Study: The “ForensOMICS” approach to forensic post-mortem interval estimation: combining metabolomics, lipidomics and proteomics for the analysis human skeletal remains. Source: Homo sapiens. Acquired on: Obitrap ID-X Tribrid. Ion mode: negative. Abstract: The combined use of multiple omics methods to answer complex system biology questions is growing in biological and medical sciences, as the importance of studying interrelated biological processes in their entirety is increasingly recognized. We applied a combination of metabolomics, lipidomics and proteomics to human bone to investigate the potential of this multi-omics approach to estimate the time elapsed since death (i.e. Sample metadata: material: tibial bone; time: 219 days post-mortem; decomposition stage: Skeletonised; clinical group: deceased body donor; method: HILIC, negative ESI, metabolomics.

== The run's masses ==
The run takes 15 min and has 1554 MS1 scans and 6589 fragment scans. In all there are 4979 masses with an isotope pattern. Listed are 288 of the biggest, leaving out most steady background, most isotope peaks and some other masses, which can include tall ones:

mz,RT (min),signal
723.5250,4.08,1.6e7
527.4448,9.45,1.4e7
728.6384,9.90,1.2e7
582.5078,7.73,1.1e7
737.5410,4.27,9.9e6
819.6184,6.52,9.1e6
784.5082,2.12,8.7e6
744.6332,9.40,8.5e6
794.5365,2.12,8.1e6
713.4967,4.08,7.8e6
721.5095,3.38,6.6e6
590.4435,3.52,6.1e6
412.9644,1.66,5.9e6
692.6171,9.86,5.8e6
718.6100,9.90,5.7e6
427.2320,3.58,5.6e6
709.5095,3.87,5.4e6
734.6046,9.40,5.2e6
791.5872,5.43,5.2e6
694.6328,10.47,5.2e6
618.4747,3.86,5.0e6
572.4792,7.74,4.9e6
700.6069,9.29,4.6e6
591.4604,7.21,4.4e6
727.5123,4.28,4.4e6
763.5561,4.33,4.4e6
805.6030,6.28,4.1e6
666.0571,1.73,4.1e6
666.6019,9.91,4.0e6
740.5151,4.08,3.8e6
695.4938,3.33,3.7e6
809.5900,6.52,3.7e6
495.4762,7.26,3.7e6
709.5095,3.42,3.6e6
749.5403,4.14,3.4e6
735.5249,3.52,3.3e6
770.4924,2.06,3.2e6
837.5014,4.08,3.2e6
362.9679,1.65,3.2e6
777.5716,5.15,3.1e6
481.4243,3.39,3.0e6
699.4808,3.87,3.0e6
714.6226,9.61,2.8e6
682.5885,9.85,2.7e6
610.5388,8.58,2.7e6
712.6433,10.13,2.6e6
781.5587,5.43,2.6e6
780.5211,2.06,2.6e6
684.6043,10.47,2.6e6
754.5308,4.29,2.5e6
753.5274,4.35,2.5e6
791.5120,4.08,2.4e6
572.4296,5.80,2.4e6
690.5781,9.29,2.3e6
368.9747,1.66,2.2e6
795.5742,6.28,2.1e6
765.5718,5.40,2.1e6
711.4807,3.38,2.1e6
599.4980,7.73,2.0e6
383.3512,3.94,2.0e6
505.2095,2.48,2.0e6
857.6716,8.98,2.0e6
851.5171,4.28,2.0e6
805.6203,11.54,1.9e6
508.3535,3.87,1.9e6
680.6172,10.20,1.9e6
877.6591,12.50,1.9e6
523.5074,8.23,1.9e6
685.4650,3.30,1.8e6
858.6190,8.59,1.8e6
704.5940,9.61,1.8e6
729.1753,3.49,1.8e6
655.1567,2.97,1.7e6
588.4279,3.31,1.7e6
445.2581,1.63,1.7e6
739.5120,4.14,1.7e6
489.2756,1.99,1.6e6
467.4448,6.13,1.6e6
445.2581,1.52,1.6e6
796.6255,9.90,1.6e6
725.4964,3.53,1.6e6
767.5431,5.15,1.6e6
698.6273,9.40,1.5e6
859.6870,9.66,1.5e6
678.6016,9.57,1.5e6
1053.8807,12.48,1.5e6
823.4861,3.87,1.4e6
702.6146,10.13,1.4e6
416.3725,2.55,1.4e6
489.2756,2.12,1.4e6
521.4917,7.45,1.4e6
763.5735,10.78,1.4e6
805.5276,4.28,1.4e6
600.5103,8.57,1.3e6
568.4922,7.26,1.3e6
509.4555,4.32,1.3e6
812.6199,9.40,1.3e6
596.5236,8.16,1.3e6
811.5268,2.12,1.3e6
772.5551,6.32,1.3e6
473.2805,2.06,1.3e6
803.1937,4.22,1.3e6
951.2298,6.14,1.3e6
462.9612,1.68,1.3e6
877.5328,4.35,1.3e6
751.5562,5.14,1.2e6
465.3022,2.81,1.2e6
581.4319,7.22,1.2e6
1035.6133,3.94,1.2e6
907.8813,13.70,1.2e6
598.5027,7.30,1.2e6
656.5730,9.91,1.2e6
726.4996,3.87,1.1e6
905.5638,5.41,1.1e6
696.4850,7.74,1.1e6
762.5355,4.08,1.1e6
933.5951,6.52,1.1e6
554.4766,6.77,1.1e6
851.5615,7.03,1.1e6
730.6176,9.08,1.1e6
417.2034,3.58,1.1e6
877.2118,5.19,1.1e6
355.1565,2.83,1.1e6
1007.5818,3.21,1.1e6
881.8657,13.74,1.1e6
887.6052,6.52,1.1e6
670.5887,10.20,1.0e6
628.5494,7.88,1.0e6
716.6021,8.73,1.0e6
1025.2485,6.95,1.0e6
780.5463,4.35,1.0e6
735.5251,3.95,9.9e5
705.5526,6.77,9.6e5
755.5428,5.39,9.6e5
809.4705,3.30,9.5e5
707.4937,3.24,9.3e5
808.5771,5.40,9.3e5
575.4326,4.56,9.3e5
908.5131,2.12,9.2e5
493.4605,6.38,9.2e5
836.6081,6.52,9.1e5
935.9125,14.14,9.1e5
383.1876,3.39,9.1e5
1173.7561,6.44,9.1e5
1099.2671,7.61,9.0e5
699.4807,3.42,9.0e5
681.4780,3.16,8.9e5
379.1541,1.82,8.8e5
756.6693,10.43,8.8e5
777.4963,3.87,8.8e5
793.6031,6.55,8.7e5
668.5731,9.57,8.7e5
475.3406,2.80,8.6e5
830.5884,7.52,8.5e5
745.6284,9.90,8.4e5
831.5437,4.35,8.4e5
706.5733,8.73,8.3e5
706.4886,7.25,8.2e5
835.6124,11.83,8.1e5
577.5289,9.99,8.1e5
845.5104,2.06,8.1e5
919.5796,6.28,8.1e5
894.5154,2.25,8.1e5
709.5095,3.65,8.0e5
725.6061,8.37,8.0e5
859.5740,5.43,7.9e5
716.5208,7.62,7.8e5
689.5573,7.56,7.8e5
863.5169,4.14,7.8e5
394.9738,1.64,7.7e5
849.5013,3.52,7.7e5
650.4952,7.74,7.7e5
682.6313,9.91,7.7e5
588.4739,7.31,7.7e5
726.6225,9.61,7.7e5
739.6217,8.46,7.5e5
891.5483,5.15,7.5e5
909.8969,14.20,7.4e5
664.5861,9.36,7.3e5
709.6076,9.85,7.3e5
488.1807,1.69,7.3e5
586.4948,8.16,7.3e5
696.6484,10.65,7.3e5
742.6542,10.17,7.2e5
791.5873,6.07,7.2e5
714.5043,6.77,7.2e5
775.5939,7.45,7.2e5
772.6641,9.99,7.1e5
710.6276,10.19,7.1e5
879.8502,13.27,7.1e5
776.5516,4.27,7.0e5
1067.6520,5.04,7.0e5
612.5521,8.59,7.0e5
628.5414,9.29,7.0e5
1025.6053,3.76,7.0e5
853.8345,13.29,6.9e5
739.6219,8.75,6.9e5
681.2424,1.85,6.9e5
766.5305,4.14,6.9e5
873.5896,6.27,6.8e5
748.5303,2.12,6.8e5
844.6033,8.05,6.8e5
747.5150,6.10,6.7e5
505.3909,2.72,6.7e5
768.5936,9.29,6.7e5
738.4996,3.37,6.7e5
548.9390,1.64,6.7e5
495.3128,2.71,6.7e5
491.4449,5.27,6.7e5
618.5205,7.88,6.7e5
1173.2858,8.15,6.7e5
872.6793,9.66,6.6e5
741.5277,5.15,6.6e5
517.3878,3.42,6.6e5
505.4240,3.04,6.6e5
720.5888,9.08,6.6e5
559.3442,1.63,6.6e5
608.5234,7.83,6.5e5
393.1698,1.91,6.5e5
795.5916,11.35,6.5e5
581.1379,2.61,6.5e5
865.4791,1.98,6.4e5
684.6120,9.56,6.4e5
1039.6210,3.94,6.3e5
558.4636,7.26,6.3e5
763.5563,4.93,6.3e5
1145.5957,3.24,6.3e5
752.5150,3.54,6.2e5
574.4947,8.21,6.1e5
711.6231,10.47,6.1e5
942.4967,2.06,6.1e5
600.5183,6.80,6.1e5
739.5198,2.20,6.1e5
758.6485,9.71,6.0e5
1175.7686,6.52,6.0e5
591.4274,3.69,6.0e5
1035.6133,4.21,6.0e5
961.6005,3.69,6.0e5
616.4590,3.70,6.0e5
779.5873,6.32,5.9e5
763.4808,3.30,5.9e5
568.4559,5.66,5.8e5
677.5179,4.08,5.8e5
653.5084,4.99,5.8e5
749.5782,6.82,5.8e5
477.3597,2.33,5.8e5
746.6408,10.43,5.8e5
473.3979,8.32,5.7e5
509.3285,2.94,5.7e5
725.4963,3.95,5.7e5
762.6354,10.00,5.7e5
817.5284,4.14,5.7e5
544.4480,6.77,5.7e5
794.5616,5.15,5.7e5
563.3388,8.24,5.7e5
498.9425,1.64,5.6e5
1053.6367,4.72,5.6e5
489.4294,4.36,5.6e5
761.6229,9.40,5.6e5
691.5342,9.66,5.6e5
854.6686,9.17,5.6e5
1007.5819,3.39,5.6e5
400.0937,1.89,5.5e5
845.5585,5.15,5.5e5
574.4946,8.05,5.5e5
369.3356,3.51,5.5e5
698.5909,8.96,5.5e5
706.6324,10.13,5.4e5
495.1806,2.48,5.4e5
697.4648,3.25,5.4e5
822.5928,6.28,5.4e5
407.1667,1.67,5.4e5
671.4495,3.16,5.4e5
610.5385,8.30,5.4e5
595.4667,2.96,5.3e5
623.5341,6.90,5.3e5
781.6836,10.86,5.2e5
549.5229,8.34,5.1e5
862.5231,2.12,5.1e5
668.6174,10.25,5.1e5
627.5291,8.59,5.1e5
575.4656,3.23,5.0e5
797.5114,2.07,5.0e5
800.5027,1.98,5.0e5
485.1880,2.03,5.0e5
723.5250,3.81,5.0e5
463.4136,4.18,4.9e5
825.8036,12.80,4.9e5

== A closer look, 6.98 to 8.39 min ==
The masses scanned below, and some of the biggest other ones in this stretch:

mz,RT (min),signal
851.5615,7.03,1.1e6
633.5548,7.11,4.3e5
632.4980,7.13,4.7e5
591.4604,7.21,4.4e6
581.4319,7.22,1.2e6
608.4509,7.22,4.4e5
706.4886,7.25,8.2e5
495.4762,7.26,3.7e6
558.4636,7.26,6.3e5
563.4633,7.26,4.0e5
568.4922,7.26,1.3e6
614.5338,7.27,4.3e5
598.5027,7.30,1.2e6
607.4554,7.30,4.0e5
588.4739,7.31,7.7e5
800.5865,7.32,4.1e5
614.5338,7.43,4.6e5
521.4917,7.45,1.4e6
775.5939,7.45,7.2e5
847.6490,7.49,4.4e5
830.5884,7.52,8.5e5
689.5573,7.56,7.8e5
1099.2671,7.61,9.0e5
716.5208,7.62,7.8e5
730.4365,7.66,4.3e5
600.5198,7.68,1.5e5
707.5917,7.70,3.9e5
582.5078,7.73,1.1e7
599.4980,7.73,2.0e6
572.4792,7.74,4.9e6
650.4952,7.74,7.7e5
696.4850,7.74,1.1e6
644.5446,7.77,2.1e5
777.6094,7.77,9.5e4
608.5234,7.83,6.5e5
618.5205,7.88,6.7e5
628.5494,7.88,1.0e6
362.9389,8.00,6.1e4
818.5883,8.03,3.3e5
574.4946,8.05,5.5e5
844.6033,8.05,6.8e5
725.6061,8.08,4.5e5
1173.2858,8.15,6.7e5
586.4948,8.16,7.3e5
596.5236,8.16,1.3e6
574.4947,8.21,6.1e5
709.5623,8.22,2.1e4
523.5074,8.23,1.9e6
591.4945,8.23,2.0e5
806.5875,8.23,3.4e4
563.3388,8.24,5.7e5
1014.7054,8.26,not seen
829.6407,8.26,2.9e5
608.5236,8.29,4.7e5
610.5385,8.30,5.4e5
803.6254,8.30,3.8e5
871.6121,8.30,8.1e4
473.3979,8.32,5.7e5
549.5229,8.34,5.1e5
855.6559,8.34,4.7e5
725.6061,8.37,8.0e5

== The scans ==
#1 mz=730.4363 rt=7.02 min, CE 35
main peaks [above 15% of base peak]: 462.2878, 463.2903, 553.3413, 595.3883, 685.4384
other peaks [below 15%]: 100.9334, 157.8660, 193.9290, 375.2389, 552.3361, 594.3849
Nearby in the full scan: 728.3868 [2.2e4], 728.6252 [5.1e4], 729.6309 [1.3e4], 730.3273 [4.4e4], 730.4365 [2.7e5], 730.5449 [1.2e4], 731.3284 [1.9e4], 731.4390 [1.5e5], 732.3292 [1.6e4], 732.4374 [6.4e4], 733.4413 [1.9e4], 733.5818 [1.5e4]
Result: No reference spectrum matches. Formula candidates: C37H64NO13-, score 0.32.

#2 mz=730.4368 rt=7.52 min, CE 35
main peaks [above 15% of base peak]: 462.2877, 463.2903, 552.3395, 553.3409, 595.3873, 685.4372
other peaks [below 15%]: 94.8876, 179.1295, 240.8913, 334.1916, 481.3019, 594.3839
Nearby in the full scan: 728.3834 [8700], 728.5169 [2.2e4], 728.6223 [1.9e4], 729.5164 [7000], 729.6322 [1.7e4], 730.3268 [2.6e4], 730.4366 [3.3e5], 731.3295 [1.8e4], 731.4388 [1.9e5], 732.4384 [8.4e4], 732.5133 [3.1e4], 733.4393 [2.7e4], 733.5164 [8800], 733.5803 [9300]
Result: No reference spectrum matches. Formula candidates: C37H64NO13-, score 0.23.

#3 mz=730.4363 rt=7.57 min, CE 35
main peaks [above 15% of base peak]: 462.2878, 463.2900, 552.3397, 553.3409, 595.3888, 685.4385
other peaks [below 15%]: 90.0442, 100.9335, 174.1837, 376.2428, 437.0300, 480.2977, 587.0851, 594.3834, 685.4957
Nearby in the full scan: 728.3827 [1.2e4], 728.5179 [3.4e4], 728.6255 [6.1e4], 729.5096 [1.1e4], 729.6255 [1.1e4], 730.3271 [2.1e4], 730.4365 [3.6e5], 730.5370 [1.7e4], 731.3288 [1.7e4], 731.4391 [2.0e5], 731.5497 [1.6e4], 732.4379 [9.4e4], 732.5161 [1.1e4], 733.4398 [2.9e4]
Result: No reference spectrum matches. Formula candidates: C37H64NO13-, score 0.44.

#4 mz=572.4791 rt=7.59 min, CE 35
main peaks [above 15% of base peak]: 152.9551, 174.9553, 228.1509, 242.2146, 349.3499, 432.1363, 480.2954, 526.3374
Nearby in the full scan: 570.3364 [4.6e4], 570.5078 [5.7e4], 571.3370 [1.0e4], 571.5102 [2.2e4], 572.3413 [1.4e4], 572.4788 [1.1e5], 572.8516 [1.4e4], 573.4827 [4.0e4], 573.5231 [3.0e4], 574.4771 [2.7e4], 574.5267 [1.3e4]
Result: Best ion formula, uncertain: C34H67ClNO3-. Another ion of the same compound would help confirm this. Much of the strong signal is not assigned to this ion.

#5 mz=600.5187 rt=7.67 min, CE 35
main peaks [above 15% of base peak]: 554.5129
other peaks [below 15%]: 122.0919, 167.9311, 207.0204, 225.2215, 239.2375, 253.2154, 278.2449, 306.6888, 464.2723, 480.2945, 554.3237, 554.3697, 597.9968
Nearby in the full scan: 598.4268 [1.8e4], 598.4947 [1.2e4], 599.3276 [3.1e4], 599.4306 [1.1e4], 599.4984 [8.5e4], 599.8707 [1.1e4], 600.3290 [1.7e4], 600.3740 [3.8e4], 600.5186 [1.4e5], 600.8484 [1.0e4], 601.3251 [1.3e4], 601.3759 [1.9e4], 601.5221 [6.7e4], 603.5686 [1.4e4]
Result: Best ion formula, uncertain: C35H70NO6-. Another ion of the same compound would help confirm this.
Peak assignments:
554.5129 C34H68NO4-
225.2215 C15H29O-

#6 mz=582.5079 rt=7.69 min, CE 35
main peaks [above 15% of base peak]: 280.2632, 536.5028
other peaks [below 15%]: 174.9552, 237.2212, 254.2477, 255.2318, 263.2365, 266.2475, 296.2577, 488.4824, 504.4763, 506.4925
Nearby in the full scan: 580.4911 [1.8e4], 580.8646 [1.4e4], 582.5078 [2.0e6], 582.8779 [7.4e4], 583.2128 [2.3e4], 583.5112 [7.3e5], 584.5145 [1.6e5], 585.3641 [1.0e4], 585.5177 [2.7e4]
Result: Elutes with scan 4, and together they fit one molecule, C34H67NO3, as [M+Cl]- there and [M+HCOO]- here. That would make the ion C35H68NO5-.
Peak assignments:
536.5028 C34H66NO3-
506.4925 C33H64NO2-
280.2632 C18H34NO-
254.2477 C16H32NO-
237.2212 C16H29O-

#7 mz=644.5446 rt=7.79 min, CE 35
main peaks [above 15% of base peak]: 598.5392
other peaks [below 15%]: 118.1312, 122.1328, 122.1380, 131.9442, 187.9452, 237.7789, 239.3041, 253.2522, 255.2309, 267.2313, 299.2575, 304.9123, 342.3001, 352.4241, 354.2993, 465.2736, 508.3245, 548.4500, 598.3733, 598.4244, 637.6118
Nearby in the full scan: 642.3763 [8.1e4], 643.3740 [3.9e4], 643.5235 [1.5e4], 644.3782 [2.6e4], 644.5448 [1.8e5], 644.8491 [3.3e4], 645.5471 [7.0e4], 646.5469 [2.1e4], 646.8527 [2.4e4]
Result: Ion formula C37H74NO7-; adduct and structure open.
Peak assignments:
598.5392 C36H72NO5-
354.2993 C21H40NO3-
342.3001 C20H40NO3-
299.2575 C18H35O3-
253.2522 C17H33O-

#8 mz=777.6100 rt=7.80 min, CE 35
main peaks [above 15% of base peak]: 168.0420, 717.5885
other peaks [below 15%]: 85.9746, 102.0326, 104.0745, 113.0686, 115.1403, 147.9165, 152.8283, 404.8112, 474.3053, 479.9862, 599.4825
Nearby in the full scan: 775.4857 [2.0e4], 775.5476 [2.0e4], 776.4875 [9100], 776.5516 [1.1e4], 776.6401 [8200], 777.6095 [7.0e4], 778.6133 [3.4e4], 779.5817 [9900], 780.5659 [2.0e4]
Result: SM 36:0;O2, C41H85N2O6P, [M+HCOO]-; sphingomyelin by its class-specific fragments.
Peak assignments:
717.5885 C40H82N2O6P-
168.0420 C4H11NO4P-

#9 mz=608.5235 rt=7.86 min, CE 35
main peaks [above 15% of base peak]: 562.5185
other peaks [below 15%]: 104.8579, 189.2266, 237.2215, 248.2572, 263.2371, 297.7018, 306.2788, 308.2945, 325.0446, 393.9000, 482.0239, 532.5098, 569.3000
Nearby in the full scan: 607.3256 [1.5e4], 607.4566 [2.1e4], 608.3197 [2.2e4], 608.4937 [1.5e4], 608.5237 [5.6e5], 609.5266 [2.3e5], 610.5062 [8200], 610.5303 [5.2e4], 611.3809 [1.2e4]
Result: Ion formula C37H70NO5-; adduct and structure open.
Peak assignments:
562.5185 C36H68NO3-
532.5098 C35H66NO2-
308.2945 C20H38NO-
306.2788 C20H36NO-
263.2371 C18H31O-

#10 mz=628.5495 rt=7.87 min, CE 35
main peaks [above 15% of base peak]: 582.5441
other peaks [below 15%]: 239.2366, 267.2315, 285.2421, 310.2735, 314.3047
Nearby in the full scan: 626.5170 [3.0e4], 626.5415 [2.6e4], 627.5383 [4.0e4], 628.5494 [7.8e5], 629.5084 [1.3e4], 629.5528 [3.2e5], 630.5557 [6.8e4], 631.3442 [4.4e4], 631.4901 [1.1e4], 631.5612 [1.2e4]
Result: Ion formula C37H74NO6-; adduct and structure open. Class: Sphingolipids.
Peak assignments:
582.5441 C36H72NO4-
239.2366 C16H31O-

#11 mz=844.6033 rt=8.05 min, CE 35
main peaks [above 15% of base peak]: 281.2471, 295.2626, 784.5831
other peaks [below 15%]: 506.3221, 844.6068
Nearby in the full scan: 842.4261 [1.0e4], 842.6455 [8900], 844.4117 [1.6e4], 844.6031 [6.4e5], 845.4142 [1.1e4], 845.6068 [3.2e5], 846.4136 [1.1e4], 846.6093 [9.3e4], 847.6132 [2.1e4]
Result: Fragments are those of a phosphatidylcholine. Mass fits PC 18:1_19:1, C45H86NO8P, as [M+HCOO]-.
Peak assignments:
844.6068 precursor
784.5831 C44H83NO8P-
295.2626 C19H35O2-
281.2471 C18H33O2-

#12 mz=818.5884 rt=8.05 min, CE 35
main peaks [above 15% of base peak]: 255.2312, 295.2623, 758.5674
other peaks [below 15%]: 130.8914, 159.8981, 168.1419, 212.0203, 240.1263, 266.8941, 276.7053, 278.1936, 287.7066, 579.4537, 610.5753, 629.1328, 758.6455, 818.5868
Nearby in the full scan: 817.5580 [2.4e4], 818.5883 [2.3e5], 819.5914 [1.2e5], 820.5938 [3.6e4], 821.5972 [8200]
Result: Fragments are those of a phosphatidylcholine. Mass fits PC 16:0_19:1, C43H84NO8P, as [M+HCOO]-.
Peak assignments:
818.5868 precursor
758.5674 C42H81NO8P-
295.2623 C19H35O2-
255.2312 C16H31O2-

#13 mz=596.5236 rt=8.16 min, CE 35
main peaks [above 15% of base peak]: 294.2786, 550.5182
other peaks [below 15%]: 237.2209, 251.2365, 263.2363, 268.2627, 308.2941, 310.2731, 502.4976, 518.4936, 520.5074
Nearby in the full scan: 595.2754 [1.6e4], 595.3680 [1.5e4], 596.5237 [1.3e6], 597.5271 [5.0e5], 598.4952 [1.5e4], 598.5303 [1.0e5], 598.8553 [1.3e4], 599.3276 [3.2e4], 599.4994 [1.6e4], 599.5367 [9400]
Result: [M+HCOO]- of C35H69NO3. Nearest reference: Cer 35:1;O2; the fit is partial. Only the total of carbons and double bonds is known.
Peak assignments:
550.5182 C35H68NO3-
520.5074 C34H66NO2-
502.4976 C34H64NO-
310.2731 C19H36NO2-
294.2786 C19H36NO-
268.2627 C17H34NO-
263.2363 C18H31O-
251.2365 C17H31O-
237.2209 C16H29O-

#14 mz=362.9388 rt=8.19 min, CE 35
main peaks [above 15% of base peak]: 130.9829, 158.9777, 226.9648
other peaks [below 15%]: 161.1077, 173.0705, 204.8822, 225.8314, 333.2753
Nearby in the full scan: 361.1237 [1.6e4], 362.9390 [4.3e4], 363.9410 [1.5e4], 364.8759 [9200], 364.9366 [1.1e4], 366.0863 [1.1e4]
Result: Reads as inorganic or metal-containing ion.

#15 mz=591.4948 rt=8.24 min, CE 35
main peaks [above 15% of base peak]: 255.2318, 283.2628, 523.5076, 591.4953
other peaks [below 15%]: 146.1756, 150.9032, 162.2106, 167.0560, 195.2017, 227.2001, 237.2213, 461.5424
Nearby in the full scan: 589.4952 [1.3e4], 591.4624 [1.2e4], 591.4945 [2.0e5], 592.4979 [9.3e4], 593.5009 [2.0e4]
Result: C35H68NaO5-; most likely C34H68O3 as [M-H+HCOONa]-. No structure assigned. Class: Fatty Acyls. Another ion of the same compound would help confirm this.
Peak assignments:
591.4953 precursor
523.5076 C34H67O3-
283.2628 C18H35O2-
255.2318 C16H31O2-
227.2001 C14H27O2-

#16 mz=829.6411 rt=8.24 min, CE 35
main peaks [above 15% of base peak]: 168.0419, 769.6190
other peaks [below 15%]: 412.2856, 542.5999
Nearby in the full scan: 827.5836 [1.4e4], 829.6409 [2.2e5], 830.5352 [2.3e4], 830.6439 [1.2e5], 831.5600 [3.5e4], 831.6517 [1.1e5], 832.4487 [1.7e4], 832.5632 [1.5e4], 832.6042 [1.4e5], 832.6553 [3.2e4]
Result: Fragments are those of a sphingomyelin. Mass fits SM 40:2;O2, C45H89N2O6P, as [M+HCOO]-. Sum composition; the individual chains are not resolved.
Peak assignments:
769.6190 C44H86N2O6P-
168.0419 C4H11NO4P-

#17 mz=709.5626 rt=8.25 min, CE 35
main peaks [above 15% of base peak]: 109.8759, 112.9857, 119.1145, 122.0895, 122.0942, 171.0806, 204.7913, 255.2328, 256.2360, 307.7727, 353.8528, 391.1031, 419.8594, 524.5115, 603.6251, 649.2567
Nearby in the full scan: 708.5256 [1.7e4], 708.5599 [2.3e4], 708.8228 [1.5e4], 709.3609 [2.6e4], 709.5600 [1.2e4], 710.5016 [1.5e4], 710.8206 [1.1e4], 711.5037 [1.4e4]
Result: Best ion formula, uncertain: C42H77O8-. Another ion of the same compound would help confirm this. Much of the strong signal is not assigned to this ion. The spectrum may be mixed.

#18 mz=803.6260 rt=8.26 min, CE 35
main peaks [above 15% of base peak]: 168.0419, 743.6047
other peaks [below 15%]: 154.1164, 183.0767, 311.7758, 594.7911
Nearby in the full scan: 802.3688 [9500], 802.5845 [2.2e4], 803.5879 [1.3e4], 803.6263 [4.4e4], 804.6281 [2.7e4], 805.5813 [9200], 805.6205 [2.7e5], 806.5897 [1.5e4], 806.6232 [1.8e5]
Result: Level 3: SM 38:1;O2 | C43H87N2O6P | [M+HCOO]-. Sum composition; the individual chains are not resolved.
Peak assignments:
743.6047 C42H84N2O6P-
168.0419 C4H11NO4P-

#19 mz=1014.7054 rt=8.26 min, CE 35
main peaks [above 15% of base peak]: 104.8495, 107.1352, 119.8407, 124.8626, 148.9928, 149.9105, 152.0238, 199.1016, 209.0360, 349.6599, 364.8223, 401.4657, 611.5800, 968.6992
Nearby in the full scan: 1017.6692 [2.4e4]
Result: Best ion formula, uncertain: C59H101NO10P-. This scan alone may not settle the call. Much of the strong signal is not assigned to this ion.

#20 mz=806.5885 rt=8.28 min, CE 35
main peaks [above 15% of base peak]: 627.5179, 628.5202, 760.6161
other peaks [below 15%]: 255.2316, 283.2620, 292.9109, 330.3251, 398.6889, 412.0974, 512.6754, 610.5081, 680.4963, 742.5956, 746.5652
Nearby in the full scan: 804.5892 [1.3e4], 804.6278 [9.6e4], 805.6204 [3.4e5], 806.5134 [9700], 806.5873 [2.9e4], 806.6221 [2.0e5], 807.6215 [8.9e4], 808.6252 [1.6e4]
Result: Probably PC 34:0, C42H84NO8P, as [M+HCOO]-. This scan alone may not settle the call. The spectrum may be mixed.
Peak assignments:
746.5652 C41H81NO8P-
627.5179 C37H71O7-
255.2316 C16H31O2-

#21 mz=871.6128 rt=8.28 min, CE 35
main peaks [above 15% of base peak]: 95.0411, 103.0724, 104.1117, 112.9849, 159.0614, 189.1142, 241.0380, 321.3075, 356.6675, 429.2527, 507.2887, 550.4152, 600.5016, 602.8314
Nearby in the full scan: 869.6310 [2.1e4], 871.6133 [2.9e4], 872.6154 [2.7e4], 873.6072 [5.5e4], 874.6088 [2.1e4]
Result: Comes out with scan 18, and the two masses fit one molecule, C43H87N2O6P, as [M+HCOO]- there and [M+HCOO+HCOONa]- here. That would make the ion C45H89N2NaO10P-.

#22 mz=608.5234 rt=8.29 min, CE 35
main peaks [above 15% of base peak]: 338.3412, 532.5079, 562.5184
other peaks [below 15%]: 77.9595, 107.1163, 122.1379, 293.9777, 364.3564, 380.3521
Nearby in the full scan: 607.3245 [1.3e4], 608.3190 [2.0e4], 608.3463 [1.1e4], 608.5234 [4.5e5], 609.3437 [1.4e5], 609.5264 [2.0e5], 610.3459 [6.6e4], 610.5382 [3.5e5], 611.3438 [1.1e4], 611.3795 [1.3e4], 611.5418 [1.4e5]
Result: Ion formula C37H70NO5-; adduct and structure open.
Peak assignments:
562.5184 C36H68NO3-
532.5079 C35H66NO2-
380.3521 C24H46NO2-
364.3564 C24H46NO-
338.3412 C22H44NO-

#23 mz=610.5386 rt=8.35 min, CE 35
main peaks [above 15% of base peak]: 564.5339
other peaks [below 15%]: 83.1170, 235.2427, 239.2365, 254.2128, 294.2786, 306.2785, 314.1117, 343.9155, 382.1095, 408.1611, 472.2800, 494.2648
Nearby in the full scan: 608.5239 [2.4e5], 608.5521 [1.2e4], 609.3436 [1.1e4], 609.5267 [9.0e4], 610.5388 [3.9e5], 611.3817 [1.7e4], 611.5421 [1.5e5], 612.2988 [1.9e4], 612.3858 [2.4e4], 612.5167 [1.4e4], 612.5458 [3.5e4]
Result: Ion formula C37H72NO5-; adduct and structure open.
Peak assignments:
564.5339 C36H70NO3-
306.2785 C20H36NO-
294.2786 C19H36NO-
254.2128 C15H28NO2-
239.2365 C16H31O-
235.2427 C17H31-

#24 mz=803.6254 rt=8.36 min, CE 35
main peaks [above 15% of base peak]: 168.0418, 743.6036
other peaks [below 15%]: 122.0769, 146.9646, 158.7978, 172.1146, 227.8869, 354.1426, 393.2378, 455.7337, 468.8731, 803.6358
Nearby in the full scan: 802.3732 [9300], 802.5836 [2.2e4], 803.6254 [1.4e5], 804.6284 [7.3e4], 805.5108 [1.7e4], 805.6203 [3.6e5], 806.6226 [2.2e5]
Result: Lipid: SM 38:1;O2 (C43H87N2O6P, [M+HCOO]-).
Peak assignments:
743.6036 C42H84N2O6P-
168.0418 C4H11NO4P-

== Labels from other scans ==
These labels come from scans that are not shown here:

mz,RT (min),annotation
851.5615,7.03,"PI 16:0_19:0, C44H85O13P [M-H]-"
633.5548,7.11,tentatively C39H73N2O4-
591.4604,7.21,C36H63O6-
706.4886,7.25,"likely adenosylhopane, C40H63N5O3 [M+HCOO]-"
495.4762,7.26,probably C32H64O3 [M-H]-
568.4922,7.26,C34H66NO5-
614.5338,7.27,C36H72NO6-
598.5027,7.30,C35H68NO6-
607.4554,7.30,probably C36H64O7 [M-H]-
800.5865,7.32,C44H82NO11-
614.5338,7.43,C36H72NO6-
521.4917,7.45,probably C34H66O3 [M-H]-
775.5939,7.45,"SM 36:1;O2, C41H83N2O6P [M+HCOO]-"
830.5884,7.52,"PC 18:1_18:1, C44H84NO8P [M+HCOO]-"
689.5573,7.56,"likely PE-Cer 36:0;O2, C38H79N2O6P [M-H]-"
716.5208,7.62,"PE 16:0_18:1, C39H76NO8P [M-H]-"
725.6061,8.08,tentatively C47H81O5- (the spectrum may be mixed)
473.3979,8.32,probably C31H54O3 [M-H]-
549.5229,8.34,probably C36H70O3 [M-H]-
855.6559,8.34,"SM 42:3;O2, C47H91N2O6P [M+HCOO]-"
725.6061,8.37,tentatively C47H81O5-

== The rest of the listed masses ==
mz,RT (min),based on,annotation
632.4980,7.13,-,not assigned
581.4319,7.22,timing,probably [M+Cl]- of the molecule that gives 591.4604 (C35H62O4)
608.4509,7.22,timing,probably [M+NO3]- of the molecule that gives 591.4604 (C35H62O4)
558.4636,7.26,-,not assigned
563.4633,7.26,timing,probably [M-H+HCOONa]- of the molecule that gives 495.4762 (C32H64O3)
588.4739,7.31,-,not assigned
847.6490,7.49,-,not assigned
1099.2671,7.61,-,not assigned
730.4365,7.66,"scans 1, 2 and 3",not assigned
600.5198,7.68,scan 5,tentatively C35H70NO6-
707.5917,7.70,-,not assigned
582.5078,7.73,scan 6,"C35H68NO5-, which with 572.4792, 599.4980 and 650.4952 fits [M+HCOO]- of C34H67NO3"
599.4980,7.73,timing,probably [M+NO3]- of the molecule that gives 582.5078 (C34H67NO3)
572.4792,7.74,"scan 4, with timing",probably [M+Cl]- of the molecule that gives 582.5078 (C34H67NO3)
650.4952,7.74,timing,probably [M+HCOO+HCOONa]- of the molecule that gives 582.5078 (C34H67NO3)
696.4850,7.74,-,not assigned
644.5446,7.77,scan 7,C37H74NO7-
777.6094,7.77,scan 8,"SM 36:0;O2, C41H85N2O6P [M+HCOO]-"
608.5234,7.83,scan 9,C37H70NO5-
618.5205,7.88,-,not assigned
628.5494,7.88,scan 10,C37H74NO6-
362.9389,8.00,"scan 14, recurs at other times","probably an inorganic or metal-containing ion (perhaps background, or a peak's tail)"
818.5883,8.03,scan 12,"PC 16:0_19:1, C43H84NO8P [M+HCOO]-"
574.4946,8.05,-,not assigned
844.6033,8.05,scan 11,"PC 18:1_19:1, C45H86NO8P [M+HCOO]-"
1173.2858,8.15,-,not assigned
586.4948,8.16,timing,probably [M+Cl]- of the molecule that gives 596.5236 (tentatively Cer 35:1;O2 or an isomer)
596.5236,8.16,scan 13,"tentatively Cer 35:1;O2 or an isomer, C35H69NO3 [M+HCOO]-"
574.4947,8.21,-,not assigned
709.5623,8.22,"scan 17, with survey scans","probably an isotope peak of 708.5585, and not the ion that its scan alone suggests"
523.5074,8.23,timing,probably [M-H]- of the molecule that gives 591.4945 (C34H68O3)
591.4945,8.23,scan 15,probably C34H68O3 [M-H+HCOONa]-
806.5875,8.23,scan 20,"likely PC 34:0, C42H84NO8P [M+HCOO]- (the spectrum may be mixed)"
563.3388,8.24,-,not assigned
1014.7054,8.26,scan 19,"tentatively C59H101NO10P- (the spectrum may be mixed) (not in the survey scan, so doubtful)"
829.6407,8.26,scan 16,"SM 40:2;O2, C45H89N2O6P [M+HCOO]-"
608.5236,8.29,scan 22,C37H70NO5-
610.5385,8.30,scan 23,C37H72NO5-
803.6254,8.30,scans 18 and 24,"SM 38:1;O2, C43H87N2O6P [M+HCOO]-"
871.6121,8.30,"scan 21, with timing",probably [M+HCOO+HCOONa]- of the molecule that gives 803.6254 (SM 38:1;O2)

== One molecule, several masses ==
- At 7.21 min, 3 masses probably come from one molecule, C35H62O4: 591.4604 [M+HCOO]-, 581.4319 [M+Cl]- and 608.4509 [M+NO3]-.
- At 7.26 min, 2 masses probably come from one molecule, C32H64O3: 495.4762 [M-H]- and 563.4633 [M-H+HCOONa]-.
- At 7.73 min, 4 masses probably come from one molecule, C34H67NO3: 582.5078 [M+HCOO]-, 572.4792 [M+Cl]-, 599.4980 [M+NO3]- and 650.4952 [M+HCOO+HCOONa]-.
- At 8.16 min, 2 masses probably come from one molecule, tentatively Cer 35:1;O2 or an isomer (C35H69NO3): 596.5236 [M+HCOO]- and 586.4948 [M+Cl]-.
- At 8.23 min, 2 masses probably come from one molecule, C34H68O3: 591.4945 [M-H+HCOONa]- and 523.5074 [M-H]-.
- At 8.30 min, 2 masses probably come from one molecule, SM 38:1;O2 (C43H87N2O6P): 803.6254 [M+HCOO]- and 871.6121 [M+HCOO+HCOONa]-.